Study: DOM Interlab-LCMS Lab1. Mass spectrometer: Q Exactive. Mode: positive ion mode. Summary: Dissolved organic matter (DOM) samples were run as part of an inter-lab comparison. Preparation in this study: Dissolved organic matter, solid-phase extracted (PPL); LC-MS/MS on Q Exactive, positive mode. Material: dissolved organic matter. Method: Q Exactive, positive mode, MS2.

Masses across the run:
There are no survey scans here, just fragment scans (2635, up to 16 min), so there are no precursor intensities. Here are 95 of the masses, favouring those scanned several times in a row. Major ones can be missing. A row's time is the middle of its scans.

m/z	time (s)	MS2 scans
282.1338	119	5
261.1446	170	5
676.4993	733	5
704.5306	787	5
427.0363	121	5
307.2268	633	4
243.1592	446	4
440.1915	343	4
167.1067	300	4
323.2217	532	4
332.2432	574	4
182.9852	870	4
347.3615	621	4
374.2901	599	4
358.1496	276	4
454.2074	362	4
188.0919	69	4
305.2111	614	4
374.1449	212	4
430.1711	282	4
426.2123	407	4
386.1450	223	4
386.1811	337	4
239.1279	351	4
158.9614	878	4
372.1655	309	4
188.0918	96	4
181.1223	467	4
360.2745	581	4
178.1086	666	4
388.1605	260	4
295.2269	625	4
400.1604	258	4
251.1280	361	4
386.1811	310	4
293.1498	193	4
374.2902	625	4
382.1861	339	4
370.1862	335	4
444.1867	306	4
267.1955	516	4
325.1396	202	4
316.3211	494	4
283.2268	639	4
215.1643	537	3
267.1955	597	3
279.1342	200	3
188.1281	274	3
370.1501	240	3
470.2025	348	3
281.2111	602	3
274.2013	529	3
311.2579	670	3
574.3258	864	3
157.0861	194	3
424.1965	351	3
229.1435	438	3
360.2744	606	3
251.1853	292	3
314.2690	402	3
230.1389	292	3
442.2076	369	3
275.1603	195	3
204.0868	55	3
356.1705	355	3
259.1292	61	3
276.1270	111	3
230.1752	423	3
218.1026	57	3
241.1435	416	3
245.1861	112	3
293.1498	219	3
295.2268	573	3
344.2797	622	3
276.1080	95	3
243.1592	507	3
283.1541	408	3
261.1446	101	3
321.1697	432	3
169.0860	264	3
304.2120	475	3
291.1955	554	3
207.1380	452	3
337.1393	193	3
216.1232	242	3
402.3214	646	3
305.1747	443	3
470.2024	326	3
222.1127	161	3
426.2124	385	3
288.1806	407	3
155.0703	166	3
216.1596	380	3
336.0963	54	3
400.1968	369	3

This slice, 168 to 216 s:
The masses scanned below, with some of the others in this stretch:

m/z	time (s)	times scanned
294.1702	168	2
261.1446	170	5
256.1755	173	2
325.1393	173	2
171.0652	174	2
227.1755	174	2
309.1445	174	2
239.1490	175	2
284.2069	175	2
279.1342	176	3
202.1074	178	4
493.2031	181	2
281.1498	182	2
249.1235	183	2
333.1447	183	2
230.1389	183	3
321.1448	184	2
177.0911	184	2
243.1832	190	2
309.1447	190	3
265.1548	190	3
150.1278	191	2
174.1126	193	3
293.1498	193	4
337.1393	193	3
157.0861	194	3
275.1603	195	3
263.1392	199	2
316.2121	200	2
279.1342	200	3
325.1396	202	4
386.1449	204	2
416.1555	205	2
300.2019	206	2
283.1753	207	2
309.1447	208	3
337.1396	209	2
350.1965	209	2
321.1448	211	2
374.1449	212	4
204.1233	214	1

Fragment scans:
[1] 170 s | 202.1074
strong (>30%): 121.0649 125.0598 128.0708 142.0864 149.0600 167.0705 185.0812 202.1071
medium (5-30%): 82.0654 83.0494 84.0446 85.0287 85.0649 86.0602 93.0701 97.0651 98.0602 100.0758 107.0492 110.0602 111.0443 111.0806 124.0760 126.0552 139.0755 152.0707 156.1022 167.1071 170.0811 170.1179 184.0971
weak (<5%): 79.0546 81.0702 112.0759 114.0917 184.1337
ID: Ion formula C9H16NO4+; adduct and structure open.
Assigned peaks: 202.1071: C9H16NO4+ (precursor) | 185.0812: C9H13O4+ (loss of NH3) | 184.0971: C9H14NO3+ (loss of H2O) | 170.0811: C8H12NO3+ (loss of CH4O) | 167.0705: C9H11O3+ (loss of H2O + NH3) | 156.1022: C8H14NO2+ (loss of CH2O2) | 152.0707: C8H10NO2+ | 149.0600: C9H9O2+ (loss of 2 H2O + NH3) | 139.0755: C8H11O2+ (loss of CH5NO2) | 125.0598: C7H9O2+ (loss of C2H7NO2) | 121.0649: C8H9O+ | 111.0806: C7H11O+ (loss of C2H5NO3) | 111.0443: C6H7O2+ (loss of C3H9NO2) | 107.0492: C7H7O+ | 97.0651: C6H9O+ (loss of C3H7NO3) | 93.0701: C7H9+ (loss of C2H7NO4) | 85.0649: C5H9O+ (loss of C4H7NO3) | 85.0287: C4H5O2+ (loss of C5H11NO2) | 83.0494: C5H7O+ (loss of C4H9NO3) | 79.0546: C6H7+ (loss of C3H9NO4)

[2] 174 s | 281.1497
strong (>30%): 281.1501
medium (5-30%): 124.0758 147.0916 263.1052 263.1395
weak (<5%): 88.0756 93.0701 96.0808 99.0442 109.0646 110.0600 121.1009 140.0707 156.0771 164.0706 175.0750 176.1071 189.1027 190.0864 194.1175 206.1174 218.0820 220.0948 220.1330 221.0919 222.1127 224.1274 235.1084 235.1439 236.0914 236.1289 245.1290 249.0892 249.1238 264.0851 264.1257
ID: Best ion formula, uncertain: C14H21N2O4+.
Assigned peaks: 281.1501: C14H21N2O4+ (precursor) | 263.1395: C14H19N2O3+ (loss of H2O) | 249.1238: C13H17N2O3+ (loss of CH4O) | 245.1290: C14H17N2O2+ (loss of 2 H2O) | 236.1289: C13H18NO3+ (loss of CH3NO) | 236.0914: C12H14NO4+ (loss of C2H7N) | 235.1439: C13H19N2O2+ (loss of CH2O2) | 235.1084: C12H15N2O3+ (loss of C2H6O) | 224.1274: C12H18NO3+ (loss of C2H3NO) | 222.1127: C12H16NO3+ (loss of C2H5NO) | 221.0919: C11H13N2O3+ (loss of C3H8O) | 220.1330: C13H18NO2+ (loss of CH3NO2) | 218.0820: C12H12NO3+ | 206.1174: C12H16NO2+ (loss of C2H5NO2) | 194.1175: C11H16NO2+ (loss of C3H5NO2) | 190.0864: C11H12NO2+ (loss of C3H9NO2) | 189.1027: C11H13N2O+ (loss of C3H8O3) | 176.1071: C11H14NO+ (loss of C3H7NO3) | 175.0750: C11H11O2+ (loss of C3H10N2O2) | 164.0706: C9H10NO2+ (loss of C5H11NO2) | 147.0916: C9H11N2+ (loss of C5H10O4) | 140.0707: C7H10NO2+ (loss of C7H11NO2) | 124.0758: C7H10NO+ (loss of C7H11NO3) | 110.0600: C6H8NO+ (loss of C8H13NO3) | 109.0646: C7H9O+ (loss of C7H12N2O3) | 99.0442: C5H7O2+ (loss of C9H14N2O2) | 96.0808: C6H10N+ (loss of C8H11NO4) | 93.0701: C7H9+ (loss of C7H12N2O4) | 88.0756: C4H10NO+ (loss of C10H11NO3)

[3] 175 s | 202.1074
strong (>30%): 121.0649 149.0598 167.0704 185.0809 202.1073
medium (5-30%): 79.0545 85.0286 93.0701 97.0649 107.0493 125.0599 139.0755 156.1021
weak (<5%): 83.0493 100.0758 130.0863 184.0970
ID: Ion formula C9H16NO4+; adduct and structure open.
Assigned peaks: 202.1073: C9H16NO4+ (precursor) | 185.0809: C9H13O4+ (loss of NH3) | 167.0704: C9H11O3+ (loss of H2O + NH3) | 156.1021: C8H14NO2+ (loss of CH2O2) | 149.0598: C9H9O2+ (loss of 2 H2O + NH3) | 139.0755: C8H11O2+ (loss of CH5NO2) | 125.0599: C7H9O2+ (loss of C2H7NO2) | 121.0649: C8H9O+ | 107.0493: C7H7O+ | 97.0649: C6H9O+ (loss of C3H7NO3) | 93.0701: C7H9+ (loss of C2H7NO4) | 85.0286: C4H5O2+ (loss of C5H11NO2) | 83.0493: C5H7O+ (loss of C4H9NO3) | 79.0545: C6H7+ (loss of C3H9NO4)

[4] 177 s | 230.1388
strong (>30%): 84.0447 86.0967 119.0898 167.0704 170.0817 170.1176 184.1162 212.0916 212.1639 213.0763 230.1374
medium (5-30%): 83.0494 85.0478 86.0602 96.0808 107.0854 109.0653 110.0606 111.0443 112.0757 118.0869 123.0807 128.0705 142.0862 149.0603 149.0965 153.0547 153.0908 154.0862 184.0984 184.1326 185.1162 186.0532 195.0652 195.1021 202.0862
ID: C11H20NO4+; most likely C11H19NO4 as [M+H]+. No structure assigned.
Assigned peaks: 230.1374: C11H20NO4+ (precursor) | 195.1021: C11H15O3+ (loss of H2O + NH3) | 184.1326: C10H18NO2+ (loss of CH2O2) | 170.1176: C9H16NO2+ (loss of C2H4O2) | 170.0817: C8H12NO3+ (loss of C3H8O) | 167.0704: C9H11O3+ | 154.0862: C8H12NO2+ (loss of C3H8O2) | 153.0908: C9H13O2+ (loss of C2H7NO2) | 153.0547: C8H9O3+ | 149.0965: C10H13O+ | 149.0603: C9H9O2+ | 142.0862: C7H12NO2+ (loss of C4H8O2) | 128.0705: C6H10NO2+ (loss of C5H10O2) | 123.0807: C8H11O+ (loss of C3H9NO3) | 118.0869: C5H12NO2+ (loss of C6H8O2) | 112.0757: C6H10NO+ (loss of C5H10O3) | 111.0443: C6H7O2+ (loss of C5H13NO2) | 110.0606: C6H8NO+ (loss of C5H12O3) | 109.0653: C7H9O+ (loss of C4H11NO3) | 107.0854: C8H11+ (loss of C3H9NO4) | 96.0808: C6H10N+ (loss of C5H10O4) | 86.0967: C5H12N+ (loss of C6H8O4) | 86.0602: C4H8NO+ (loss of C7H12O3) | 84.0447: C4H6NO+ (loss of C7H14O3) | 83.0494: C5H7O+ (loss of C6H13NO3)

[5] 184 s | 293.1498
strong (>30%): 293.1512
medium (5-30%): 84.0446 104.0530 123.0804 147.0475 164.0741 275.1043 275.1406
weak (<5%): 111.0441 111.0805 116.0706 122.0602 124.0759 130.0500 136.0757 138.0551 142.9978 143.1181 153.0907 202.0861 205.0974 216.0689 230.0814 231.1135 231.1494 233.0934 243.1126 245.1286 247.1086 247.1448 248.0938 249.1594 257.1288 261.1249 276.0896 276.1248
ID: Best ion formula, uncertain: C15H21N2O4+.

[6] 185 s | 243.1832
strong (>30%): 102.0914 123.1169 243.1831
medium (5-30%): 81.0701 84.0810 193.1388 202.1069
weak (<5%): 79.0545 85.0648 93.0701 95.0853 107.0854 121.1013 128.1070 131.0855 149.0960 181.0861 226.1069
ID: Low-mass fragments fit 123.1169 C9H15+, 102.0914 C5H12NO+, 84.0810 C5H10N+, 81.0701 C6H9+.

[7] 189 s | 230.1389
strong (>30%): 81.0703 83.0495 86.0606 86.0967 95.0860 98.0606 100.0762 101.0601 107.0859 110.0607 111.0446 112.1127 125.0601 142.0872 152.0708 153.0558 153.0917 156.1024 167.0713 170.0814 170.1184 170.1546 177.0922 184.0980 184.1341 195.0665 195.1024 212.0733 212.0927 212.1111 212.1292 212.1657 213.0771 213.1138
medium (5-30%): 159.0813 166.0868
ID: Ion formula C11H20NO4+; adduct and structure open.
Candidates, with the chance of each: 3-(2-ethoxyphenoxy)propane-1,2-diol, CCOc1ccccc1OCC(O)CO as [M+NH4]+, p=19% | CCC1C(=O)C(O)CN1CCCCC(=O)O as [M+H]+, p=3% | none of these, p=78%
Assigned peaks: 212.1292: C11H18NO3+ (loss of H2O) | 195.1024: C11H15O3+ (loss of H2O + NH3) | 184.1341: C10H18NO2+ (loss of CH2O2) | 170.1184: C9H16NO2+ (loss of C2H4O2) | 170.0814: C8H12NO3+ (loss of C3H8O) | 167.0713: C9H11O3+ | 166.0868: C9H12NO2+ | 159.0813: C11H11O+ | 156.1024: C8H14NO2+ (loss of C3H6O2) | 153.0917: C9H13O2+ (loss of C2H7NO2) | 152.0708: C8H10NO2+ | 142.0872: C7H12NO2+ (loss of C4H8O2) | 125.0601: C7H9O2+ (loss of C4H11NO2) | 112.1127: C7H14N+ (loss of C4H6O4) | 111.0446: C6H7O2+ (loss of C5H13NO2) | 110.0607: C6H8NO+ (loss of C5H12O3) | 107.0859: C8H11+ (loss of C3H9NO4) | 101.0601: C5H9O2+ (loss of C6H11NO2) | 100.0762: C5H10NO+ (loss of C6H10O3) | 98.0606: C5H8NO+ (loss of C6H12O3) | 95.0860: C7H11+ (loss of C4H9NO4) | 86.0967: C5H12N+ (loss of C6H8O4) | 86.0606: C4H8NO+ (loss of C7H12O3) | 83.0495: C5H7O+ (loss of C6H13NO3) | 81.0703: C6H9+ (loss of C5H11NO4)

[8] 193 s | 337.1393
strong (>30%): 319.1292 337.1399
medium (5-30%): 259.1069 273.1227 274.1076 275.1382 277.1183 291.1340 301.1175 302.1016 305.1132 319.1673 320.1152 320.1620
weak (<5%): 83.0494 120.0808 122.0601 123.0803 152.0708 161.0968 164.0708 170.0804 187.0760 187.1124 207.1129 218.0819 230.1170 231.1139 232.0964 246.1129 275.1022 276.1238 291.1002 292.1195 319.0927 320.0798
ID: C16H21N2O6+; most likely C16H20N2O6 as [M+H]+. No structure assigned.
Assigned peaks: 337.1399: C16H21N2O6+ (precursor) | 319.1292: C16H19N2O5+ (loss of H2O) | 305.1132: C15H17N2O5+ (loss of CH4O) | 302.1016: C16H16NO5+ (loss of H2O + NH3) | 291.1340: C15H19N2O4+ (loss of CH2O2) | 277.1183: C14H17N2O4+ (loss of C2H4O2) | 276.1238: C15H18NO4+ (loss of CH3NO2) | 275.1022: C14H15N2O4+ (loss of C2H6O2) | 274.1076: C15H16NO4+ (loss of CH5NO2) | 273.1227: C15H17N2O3+ (loss of CH2O2 + H2O) | 246.1129: C14H16NO3+ (loss of C2H5NO3) | 232.0964: C13H14NO3+ (loss of C3H7NO3) | 231.1139: C13H15N2O2+ (loss of C3H6O4) | 230.1170: C14H16NO2+ (loss of C2H5NO4) | 218.0819: C12H12NO3+ (loss of C4H9NO3) | 207.1129: C11H15N2O2+ (loss of C5H6O4) | 187.1124: C13H15O+ (loss of C3H6N2O5) | 187.0760: C12H11O2+ (loss of C4H10N2O4) | 170.0804: C8H12NO3+ (loss of C8H9NO3) | 164.0708: C9H10NO2+ (loss of C7H11NO4) | 161.0968: C11H13O+ (loss of C5H8N2O5) | 152.0708: C8H10NO2+ (loss of C8H11NO4) | 123.0803: C8H11O+ | 122.0601: C7H8NO+ | 120.0808: C8H10N+ | 83.0494: C5H7O+

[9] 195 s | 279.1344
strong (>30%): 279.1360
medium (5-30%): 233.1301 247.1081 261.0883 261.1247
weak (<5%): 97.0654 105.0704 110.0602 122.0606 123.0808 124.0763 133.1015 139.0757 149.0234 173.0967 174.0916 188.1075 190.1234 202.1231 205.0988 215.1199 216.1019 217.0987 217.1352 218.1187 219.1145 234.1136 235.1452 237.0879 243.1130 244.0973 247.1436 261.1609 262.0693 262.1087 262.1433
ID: Mass differences fit NH3 to 262.1087, H2O to 261.1247, CH4O to 247.1081, CH2O2 to 233.1301. Low-mass fragments fit 139.0757 C8H11O2+, 133.1015 C10H13+, 123.0808 C8H11O+, 110.0602 C6H8NO+, 105.0704 C8H9+.

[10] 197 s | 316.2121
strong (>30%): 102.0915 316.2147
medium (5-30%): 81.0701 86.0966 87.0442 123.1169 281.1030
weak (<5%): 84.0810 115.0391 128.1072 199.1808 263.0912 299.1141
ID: C16H30NO5+; most likely C16H29NO5 as [M+H]+. No structure assigned.
Assigned peaks: 316.2147: C16H30NO5+ (precursor) | 123.1169: C9H15+ (loss of C7H15NO5) | 115.0391: C5H7O3+ | 102.0915: C5H12NO+ | 87.0442: C4H7O2+ | 86.0966: C5H12N+ | 84.0810: C5H10N+ | 81.0701: C6H9+

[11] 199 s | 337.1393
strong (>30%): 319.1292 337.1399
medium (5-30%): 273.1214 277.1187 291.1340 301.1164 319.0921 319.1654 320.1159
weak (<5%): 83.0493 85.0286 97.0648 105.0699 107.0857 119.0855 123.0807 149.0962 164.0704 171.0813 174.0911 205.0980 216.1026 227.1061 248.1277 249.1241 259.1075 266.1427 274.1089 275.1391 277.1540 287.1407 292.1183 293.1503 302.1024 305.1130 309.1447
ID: Best ion formula, uncertain: C16H21N2O6+.
Assigned peaks: 337.1399: C16H21N2O6+ (precursor) | 319.1292: C16H19N2O5+ (loss of H2O) | 309.1447: C15H21N2O5+ (loss of CO) | 305.1130: C15H17N2O5+ (loss of CH4O) | 302.1024: C16H16NO5+ (loss of H2O + NH3) | 293.1503: C15H21N2O4+ (loss of CO2) | 292.1183: C15H18NO5+ (loss of CH3NO) | 291.1340: C15H19N2O4+ (loss of CH2O2) | 277.1187: C14H17N2O4+ (loss of C2H4O2) | 275.1391: C15H19N2O3+ (loss of CH2O3) | 273.1214: C12H19NO6+• | 259.1075: C14H15N2O3+ (loss of C2H6O3) | 249.1241: C13H17N2O3+ (loss of C3H4O3) | 248.1277: C14H18NO3+ (loss of C2H3NO3) | 227.1061: C15H15O2+ (loss of CH6N2O4) | 216.1026: C13H14NO2+ (loss of C3H7NO4) | 205.0980: C11H13N2O2+ (loss of C5H8O4) | 174.0911: C11H12NO+ (loss of C5H9NO5) | 171.0813: C12H11O+ (loss of C4H10N2O5) | 164.0704: C9H10NO2+ (loss of C7H11NO4) | 149.0962: C10H13O+ (loss of C6H8N2O5) | 123.0807: C8H11O+ | 119.0855: C9H11+ | 107.0857: C8H11+ | 105.0699: C8H9+ | 97.0648: C6H9O+ | 85.0286: C4H5O2+ | 83.0493: C5H7O+

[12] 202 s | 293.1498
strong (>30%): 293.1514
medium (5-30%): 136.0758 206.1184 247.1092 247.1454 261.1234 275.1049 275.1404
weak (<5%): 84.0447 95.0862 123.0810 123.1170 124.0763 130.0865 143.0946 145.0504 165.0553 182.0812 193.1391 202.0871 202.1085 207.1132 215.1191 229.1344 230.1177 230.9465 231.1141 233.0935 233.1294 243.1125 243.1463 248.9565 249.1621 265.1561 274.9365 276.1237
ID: C15H21N2O4+; most likely C15H20N2O4 as [M+H]+. No structure assigned.
Candidates for C15H20N2O4 [M+H]+, with the chance of each: Epiderstatin, CC1CC(C)C(O)=NC1=CC(=O)CC1CC(=O)N=C(O)C1, p=37% | Bripiodionen, CC(C)C1OC(=C2C(=O)C(CC(N)=O)N=C2O)C=CC1C, p=10% | none of these, p=53%
Assigned peaks: 293.1514: C15H21N2O4+ (precursor) | 276.1237: C15H18NO4+ (loss of NH3) | 261.1234: C14H17N2O3+ (loss of CH4O) | 243.1125: C14H15N2O2+ | 233.1294: C13H17N2O2+ (loss of C2H4O2) | 230.1177: C14H16NO2+ (loss of CH5NO2) | 229.1344: C14H17N2O+ (loss of CH2O2 + H2O) | 207.1132: C11H15N2O2+ (loss of C4H6O2) | 206.1184: C12H16NO2+ (loss of C3H5NO2) | 202.1085: C9H16NO4+ (loss of C6H5N) | 202.0871: C12H12NO2+ (loss of C3H9NO2) | 182.0812: C9H12NO3+ (loss of C6H9NO) | 165.0553: C9H9O3+ (loss of C6H12N2O) | 145.0504: C6H9O4+ (loss of C9H12N2) | 136.0758: C8H10NO+ (loss of C7H11NO3) | 130.0865: C6H12NO2+ (loss of C9H9NO2) | 124.0763: C7H10NO+ (loss of C8H11NO3) | 123.1170: C9H15+ (loss of C6H6N2O4) | 123.0810: C8H11O+ (loss of C7H10N2O3) | 95.0862: C7H11+ (loss of C8H10N2O4) | 84.0447: C4H6NO+

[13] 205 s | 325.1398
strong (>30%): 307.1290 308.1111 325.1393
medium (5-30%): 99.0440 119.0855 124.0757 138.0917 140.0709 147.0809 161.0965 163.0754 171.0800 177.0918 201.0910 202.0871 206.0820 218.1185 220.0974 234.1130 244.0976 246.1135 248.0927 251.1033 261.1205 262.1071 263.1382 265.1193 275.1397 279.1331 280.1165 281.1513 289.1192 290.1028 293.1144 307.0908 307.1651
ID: C15H21N2O6+; most likely C15H20N2O6 as [M+H]+. No structure assigned.
Assigned peaks: 325.1393: C15H21N2O6+ (precursor) | 307.1290: C15H19N2O5+ (loss of H2O) | 293.1144: C14H17N2O5+ (loss of CH4O) | 290.1028: C15H16NO5+ (loss of H2O + NH3) | 289.1192: C15H17N2O4+ (loss of 2 H2O) | 265.1193: C13H17N2O4+ (loss of C2H4O2) | 262.1071: C14H16NO4+ (loss of CH5NO2) | 251.1033: C12H15N2O4+ (loss of C3H6O2) | 248.0927: C13H14NO4+ (loss of C2H7NO2) | 246.1135: C14H16NO3+ (loss of CH5NO3) | 244.0976: C14H14NO3+ | 234.1130: C13H16NO3+ (loss of C2H5NO3) | 220.0974: C12H14NO3+ (loss of C3H7NO3) | 218.1185: C13H16NO2+ (loss of C2H5NO4) | 206.0820: C11H12NO3+ (loss of C4H9NO3) | 202.0871: C12H12NO2+ (loss of C3H9NO4) | 201.0910: C13H13O2+ (loss of C2H8N2O4) | 177.0918: C11H13O2+ (loss of C4H8N2O4) | 171.0800: C12H11O+ (loss of C3H10N2O5) | 163.0754: C10H11O2+ (loss of C5H10N2O4) | 161.0965: C11H13O+ (loss of C4H8N2O5) | 147.0809: C10H11O+ (loss of C5H10N2O5) | 140.0709: C7H10NO2+ (loss of C8H11NO4) | 138.0917: C8H12NO+ (loss of C7H9NO5) | 124.0757: C7H10NO+ | 119.0855: C9H11+ | 99.0440: C5H7O2+

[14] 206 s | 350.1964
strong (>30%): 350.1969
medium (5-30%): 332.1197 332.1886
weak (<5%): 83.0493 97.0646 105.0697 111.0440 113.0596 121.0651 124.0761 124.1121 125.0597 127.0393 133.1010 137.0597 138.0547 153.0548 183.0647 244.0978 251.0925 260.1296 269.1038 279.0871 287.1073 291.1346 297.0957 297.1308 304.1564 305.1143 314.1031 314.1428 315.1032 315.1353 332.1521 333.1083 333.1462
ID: Best ion formula, uncertain: C19H28NO5+. A better scan would help confirm this.

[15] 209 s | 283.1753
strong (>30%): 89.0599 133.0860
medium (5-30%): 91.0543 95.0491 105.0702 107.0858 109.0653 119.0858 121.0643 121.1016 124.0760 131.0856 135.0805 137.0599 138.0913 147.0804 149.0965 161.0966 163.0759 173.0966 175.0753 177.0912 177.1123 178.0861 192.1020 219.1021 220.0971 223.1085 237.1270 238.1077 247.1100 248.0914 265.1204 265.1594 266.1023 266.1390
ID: Low-mass fragments fit 138.0913 C8H12NO+, 133.0860 C6H13O3+, 124.0760 C7H10NO+, 89.0599 C4H9O2+. Formula candidates: C12H27O7+, score 0.19.

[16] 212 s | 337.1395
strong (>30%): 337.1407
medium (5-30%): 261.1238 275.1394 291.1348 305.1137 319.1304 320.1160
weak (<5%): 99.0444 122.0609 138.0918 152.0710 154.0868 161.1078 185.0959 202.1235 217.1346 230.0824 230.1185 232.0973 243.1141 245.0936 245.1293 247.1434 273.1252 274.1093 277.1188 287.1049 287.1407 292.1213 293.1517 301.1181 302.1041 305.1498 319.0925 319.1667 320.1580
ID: Ion formula C16H21N2O6+; adduct and structure open.
Assigned peaks: 337.1407: C16H21N2O6+ (precursor) | 305.1137: C15H17N2O5+ (loss of CH4O) | 301.1181: C16H17N2O4+ (loss of 2 H2O) | 291.1348: C15H19N2O4+ (loss of CH2O2) | 277.1188: C14H17N2O4+ (loss of C2H4O2) | 275.1394: C15H19N2O3+ (loss of CH2O3) | 261.1238: C14H17N2O3+ (loss of C2H4O3) | 247.1434: C14H19N2O2+ (loss of C2H2O4) | 245.1293: C14H17N2O2+ (loss of C2H4O4) | 232.0973: C13H14NO3+ (loss of C3H7NO3) | 230.1185: C14H16NO2+ (loss of C2H5NO4) | 217.1346: C13H17N2O+ (loss of C3H4O5) | 202.1235: C13H16NO+ (loss of C3H5NO5) | 185.0959: C13H13O+ (loss of C3H8N2O5) | 161.1078: C10H13N2+ (loss of C6H8O6) | 154.0868: C8H12NO2+ (loss of C8H9NO4) | 152.0710: C8H10NO2+ (loss of C8H11NO4) | 138.0918: C8H12NO+ (loss of C8H9NO5) | 122.0609: C7H8NO+ | 99.0444: C5H7O2+

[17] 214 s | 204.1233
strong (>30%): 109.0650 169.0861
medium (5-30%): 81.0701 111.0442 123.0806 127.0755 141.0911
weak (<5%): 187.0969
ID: Ion formula C9H18NO4+; adduct and structure open.
Assigned peaks: 187.0969: C9H15O4+ (loss of NH3) | 169.0861: C9H13O3+ (loss of H2O + NH3) | 141.0911: C8H13O2+ (loss of CH5NO2) | 127.0755: C7H11O2+ (loss of C2H7NO2) | 123.0806: C8H11O+ | 111.0442: C6H7O2+ | 109.0650: C7H9O+ | 81.0701: C6H9+ (loss of C3H9NO4)

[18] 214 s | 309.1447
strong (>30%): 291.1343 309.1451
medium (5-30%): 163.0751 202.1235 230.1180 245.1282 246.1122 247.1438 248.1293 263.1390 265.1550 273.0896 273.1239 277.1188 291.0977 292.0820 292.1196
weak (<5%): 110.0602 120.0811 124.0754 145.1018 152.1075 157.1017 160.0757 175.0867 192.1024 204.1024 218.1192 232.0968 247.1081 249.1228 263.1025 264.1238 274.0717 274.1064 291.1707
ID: Ion formula C15H21N2O5+; adduct and structure open.
Assigned peaks: 309.1451: C15H21N2O5+ (precursor) | 291.1343: C15H19N2O4+ (loss of H2O) | 277.1188: C14H17N2O4+ (loss of CH4O) | 273.1239: C15H17N2O3+ (loss of 2 H2O) | 265.1550: C14H21N2O3+ (loss of CO2) | 264.1238: C14H18NO4+ (loss of CH3NO) | 263.1390: C14H19N2O3+ (loss of CH2O2) | 263.1025: C13H15N2O4+ (loss of C2H6O) | 249.1228: C13H17N2O3+ (loss of C2H4O2) | 248.1293: C14H18NO3+ (loss of CH3NO2) | 247.1438: C14H19N2O2+ (loss of CH2O3) | 247.1081: C13H15N2O3+ (loss of C2H6O2) | 246.1122: C14H16NO3+ (loss of CH5NO2) | 245.1282: C14H17N2O2+ (loss of CH2O2 + H2O) | 232.0968: C13H14NO3+ (loss of C2H7NO2) | 230.1180: C14H16NO2+ (loss of CH5NO3) | 204.1024: C12H14NO2+ (loss of C3H7NO3) | 202.1235: C13H16NO+ (loss of C2H5NO4) | 192.1024: C11H14NO2+ (loss of C4H7NO3) | 175.0867: C10H11N2O+ (loss of C5H10O4) | 163.0751: C10H11O2+ (loss of C5H10N2O3) | 160.0757: C10H10NO+ (loss of C5H11NO4) | 157.1017: C12H13+ (loss of C3H8N2O5) | 152.1075: C9H14NO+ (loss of C6H7NO4) | 145.1018: C11H13+ (loss of C4H8N2O5) | 124.0754: C7H10NO+ (loss of C8H11NO4) | 120.0811: C8H10N+ (loss of C7H11NO5) | 110.0602: C6H8NO+ (loss of C9H13NO4)

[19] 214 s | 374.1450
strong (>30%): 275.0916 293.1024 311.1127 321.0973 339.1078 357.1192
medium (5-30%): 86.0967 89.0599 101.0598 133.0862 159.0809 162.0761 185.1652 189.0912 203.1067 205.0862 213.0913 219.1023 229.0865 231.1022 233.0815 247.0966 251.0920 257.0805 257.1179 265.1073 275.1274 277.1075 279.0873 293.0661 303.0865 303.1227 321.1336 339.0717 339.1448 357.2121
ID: Ion formula C16H24NO9+; adduct and structure open.
Assigned peaks: 357.1192: C16H21O9+ (loss of NH3) | 339.1078: C16H19O8+ (loss of H2O + NH3) | 321.0973: C16H17O7+ (loss of 2 H2O + NH3) | 311.1127: C15H19O7+ (loss of CH5NO2) | 303.0865: C16H15O6+ | 293.1024: C15H17O6+ | 293.0661: C14H13O7+ | 279.0873: C14H15O6+ | 277.1075: C15H17O5+ | 275.0916: C15H15O5+ | 265.1073: C14H17O5+ (loss of C2H7NO4) | 257.0805: C15H13O4+ | 251.0920: C13H15O5+ (loss of C3H9NO4) | 247.0966: C14H15O4+ | 233.0815: C13H13O4+ | 231.1022: C14H15O3+ | 229.0865: C14H13O3+ | 219.1023: C13H15O3+ (loss of C3H9NO6) | 213.0913: C14H13O2+ | 205.0862: C12H13O3+ (loss of C4H11NO6) | 203.1067: C13H15O2+ (loss of C3H9NO7) | 189.0912: C12H13O2+ (loss of C4H11NO7) | 162.0761: C6H12NO4+ | 159.0809: C11H11O+ | 133.0862: C6H13O3+ | 101.0598: C5H9O2+ | 89.0599: C4H9O2+

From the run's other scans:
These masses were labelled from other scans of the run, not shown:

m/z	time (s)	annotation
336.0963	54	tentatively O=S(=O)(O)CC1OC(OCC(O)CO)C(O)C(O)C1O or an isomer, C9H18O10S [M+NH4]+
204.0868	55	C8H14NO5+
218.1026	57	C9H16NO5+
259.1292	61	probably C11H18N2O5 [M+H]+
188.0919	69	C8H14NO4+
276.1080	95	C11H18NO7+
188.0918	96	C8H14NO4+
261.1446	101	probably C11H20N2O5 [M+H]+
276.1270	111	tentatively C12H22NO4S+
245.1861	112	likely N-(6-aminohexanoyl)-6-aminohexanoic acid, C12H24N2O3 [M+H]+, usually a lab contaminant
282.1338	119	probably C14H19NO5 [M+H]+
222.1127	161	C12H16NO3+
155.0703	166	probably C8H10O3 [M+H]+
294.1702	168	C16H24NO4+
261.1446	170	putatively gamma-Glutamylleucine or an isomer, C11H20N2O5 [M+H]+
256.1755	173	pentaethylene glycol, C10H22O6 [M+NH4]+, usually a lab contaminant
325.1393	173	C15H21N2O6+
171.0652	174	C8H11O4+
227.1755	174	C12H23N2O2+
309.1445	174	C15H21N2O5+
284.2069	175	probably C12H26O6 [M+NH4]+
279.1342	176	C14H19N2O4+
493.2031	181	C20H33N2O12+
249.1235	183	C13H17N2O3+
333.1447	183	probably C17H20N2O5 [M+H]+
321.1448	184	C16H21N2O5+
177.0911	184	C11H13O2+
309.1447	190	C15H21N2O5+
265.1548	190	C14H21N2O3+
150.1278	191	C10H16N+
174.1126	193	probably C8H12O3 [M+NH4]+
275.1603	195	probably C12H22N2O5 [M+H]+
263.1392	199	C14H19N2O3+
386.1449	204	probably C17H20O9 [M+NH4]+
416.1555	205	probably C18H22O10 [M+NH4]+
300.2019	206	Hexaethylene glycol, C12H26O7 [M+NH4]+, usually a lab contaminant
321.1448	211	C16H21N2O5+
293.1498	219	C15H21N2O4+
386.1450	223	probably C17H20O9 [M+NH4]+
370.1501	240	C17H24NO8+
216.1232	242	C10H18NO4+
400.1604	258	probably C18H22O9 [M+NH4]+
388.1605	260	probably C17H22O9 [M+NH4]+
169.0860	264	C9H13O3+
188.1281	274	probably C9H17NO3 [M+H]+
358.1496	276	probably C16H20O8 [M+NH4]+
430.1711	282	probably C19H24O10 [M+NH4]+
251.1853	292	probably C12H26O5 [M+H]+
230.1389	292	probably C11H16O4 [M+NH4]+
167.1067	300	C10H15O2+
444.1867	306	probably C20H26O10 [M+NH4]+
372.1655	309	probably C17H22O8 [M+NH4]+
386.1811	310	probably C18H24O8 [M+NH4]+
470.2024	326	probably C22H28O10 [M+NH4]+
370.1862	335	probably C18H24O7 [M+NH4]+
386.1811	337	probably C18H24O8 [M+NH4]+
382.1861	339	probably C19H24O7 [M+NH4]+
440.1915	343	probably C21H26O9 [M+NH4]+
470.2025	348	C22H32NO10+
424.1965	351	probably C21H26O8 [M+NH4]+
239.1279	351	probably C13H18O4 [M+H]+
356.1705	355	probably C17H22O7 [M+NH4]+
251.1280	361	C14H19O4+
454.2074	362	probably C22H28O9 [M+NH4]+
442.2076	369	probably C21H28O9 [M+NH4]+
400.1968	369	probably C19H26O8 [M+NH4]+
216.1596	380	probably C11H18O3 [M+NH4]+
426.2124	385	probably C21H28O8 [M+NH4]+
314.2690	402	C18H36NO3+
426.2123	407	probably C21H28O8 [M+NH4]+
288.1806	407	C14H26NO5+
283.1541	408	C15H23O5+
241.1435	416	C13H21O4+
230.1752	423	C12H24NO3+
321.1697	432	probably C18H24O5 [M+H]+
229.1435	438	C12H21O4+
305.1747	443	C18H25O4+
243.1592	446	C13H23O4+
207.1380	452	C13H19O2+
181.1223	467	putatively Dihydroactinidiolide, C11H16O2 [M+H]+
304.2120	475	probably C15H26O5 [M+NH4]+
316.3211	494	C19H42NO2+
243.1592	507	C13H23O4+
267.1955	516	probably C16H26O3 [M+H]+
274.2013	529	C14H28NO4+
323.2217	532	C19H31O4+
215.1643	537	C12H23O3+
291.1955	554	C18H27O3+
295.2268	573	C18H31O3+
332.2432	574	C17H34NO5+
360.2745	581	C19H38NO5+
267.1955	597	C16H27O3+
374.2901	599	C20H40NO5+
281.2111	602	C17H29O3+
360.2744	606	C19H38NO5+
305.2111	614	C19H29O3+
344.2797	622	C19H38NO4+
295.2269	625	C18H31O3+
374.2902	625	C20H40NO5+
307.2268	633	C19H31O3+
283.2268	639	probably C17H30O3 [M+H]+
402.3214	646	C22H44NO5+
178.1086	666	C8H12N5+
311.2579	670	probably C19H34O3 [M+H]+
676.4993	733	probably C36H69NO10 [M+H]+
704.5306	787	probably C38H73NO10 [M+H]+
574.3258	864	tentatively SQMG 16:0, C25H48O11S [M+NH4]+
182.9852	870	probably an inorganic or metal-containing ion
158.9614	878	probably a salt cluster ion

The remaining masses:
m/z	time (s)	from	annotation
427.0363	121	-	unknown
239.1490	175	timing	probably [M+H]+ of the molecule that gives 256.1755 (pentaethylene glycol), usually a lab contaminant
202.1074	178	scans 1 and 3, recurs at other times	C9H16NO4+ (perhaps background, or a peak's tail)
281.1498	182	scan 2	tentatively C14H21N2O4+
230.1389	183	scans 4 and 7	probably C11H19NO4 [M+H]+
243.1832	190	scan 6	unknown
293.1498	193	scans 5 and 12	probably C15H20N2O4 [M+H]+
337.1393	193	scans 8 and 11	probably C16H20N2O6 [M+H]+
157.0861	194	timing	probably [M+H]+ of the molecule that gives 174.1126 (C8H12O3)
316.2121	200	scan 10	probably C16H29NO5 [M+H]+
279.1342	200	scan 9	unknown
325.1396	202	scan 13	probably C15H20N2O6 [M+H]+
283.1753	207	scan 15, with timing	probably [M+H]+ of the molecule that gives 300.2019 (Hexaethylene glycol), usually a lab contaminant
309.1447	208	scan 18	C15H21N2O5+
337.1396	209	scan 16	C16H21N2O6+
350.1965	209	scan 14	tentatively C19H28NO5+
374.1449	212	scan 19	C16H24NO9+
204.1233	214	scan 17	C9H18NO4+
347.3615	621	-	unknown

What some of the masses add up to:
- At 173 s, 2 masses probably come from one molecule, pentaethylene glycol (C10H22O6), usually a lab contaminant: 256.1755 [M+NH4]+ and 239.1490 [M+H]+.
- At 193 s, 2 masses probably come from one molecule, C8H12O3: 174.1126 [M+NH4]+ and 157.0861 [M+H]+.
- At 206 s, 2 masses probably come from one molecule, Hexaethylene glycol (C12H26O7), usually a lab contaminant: 300.2019 [M+NH4]+ and 283.1753 [M+H]+.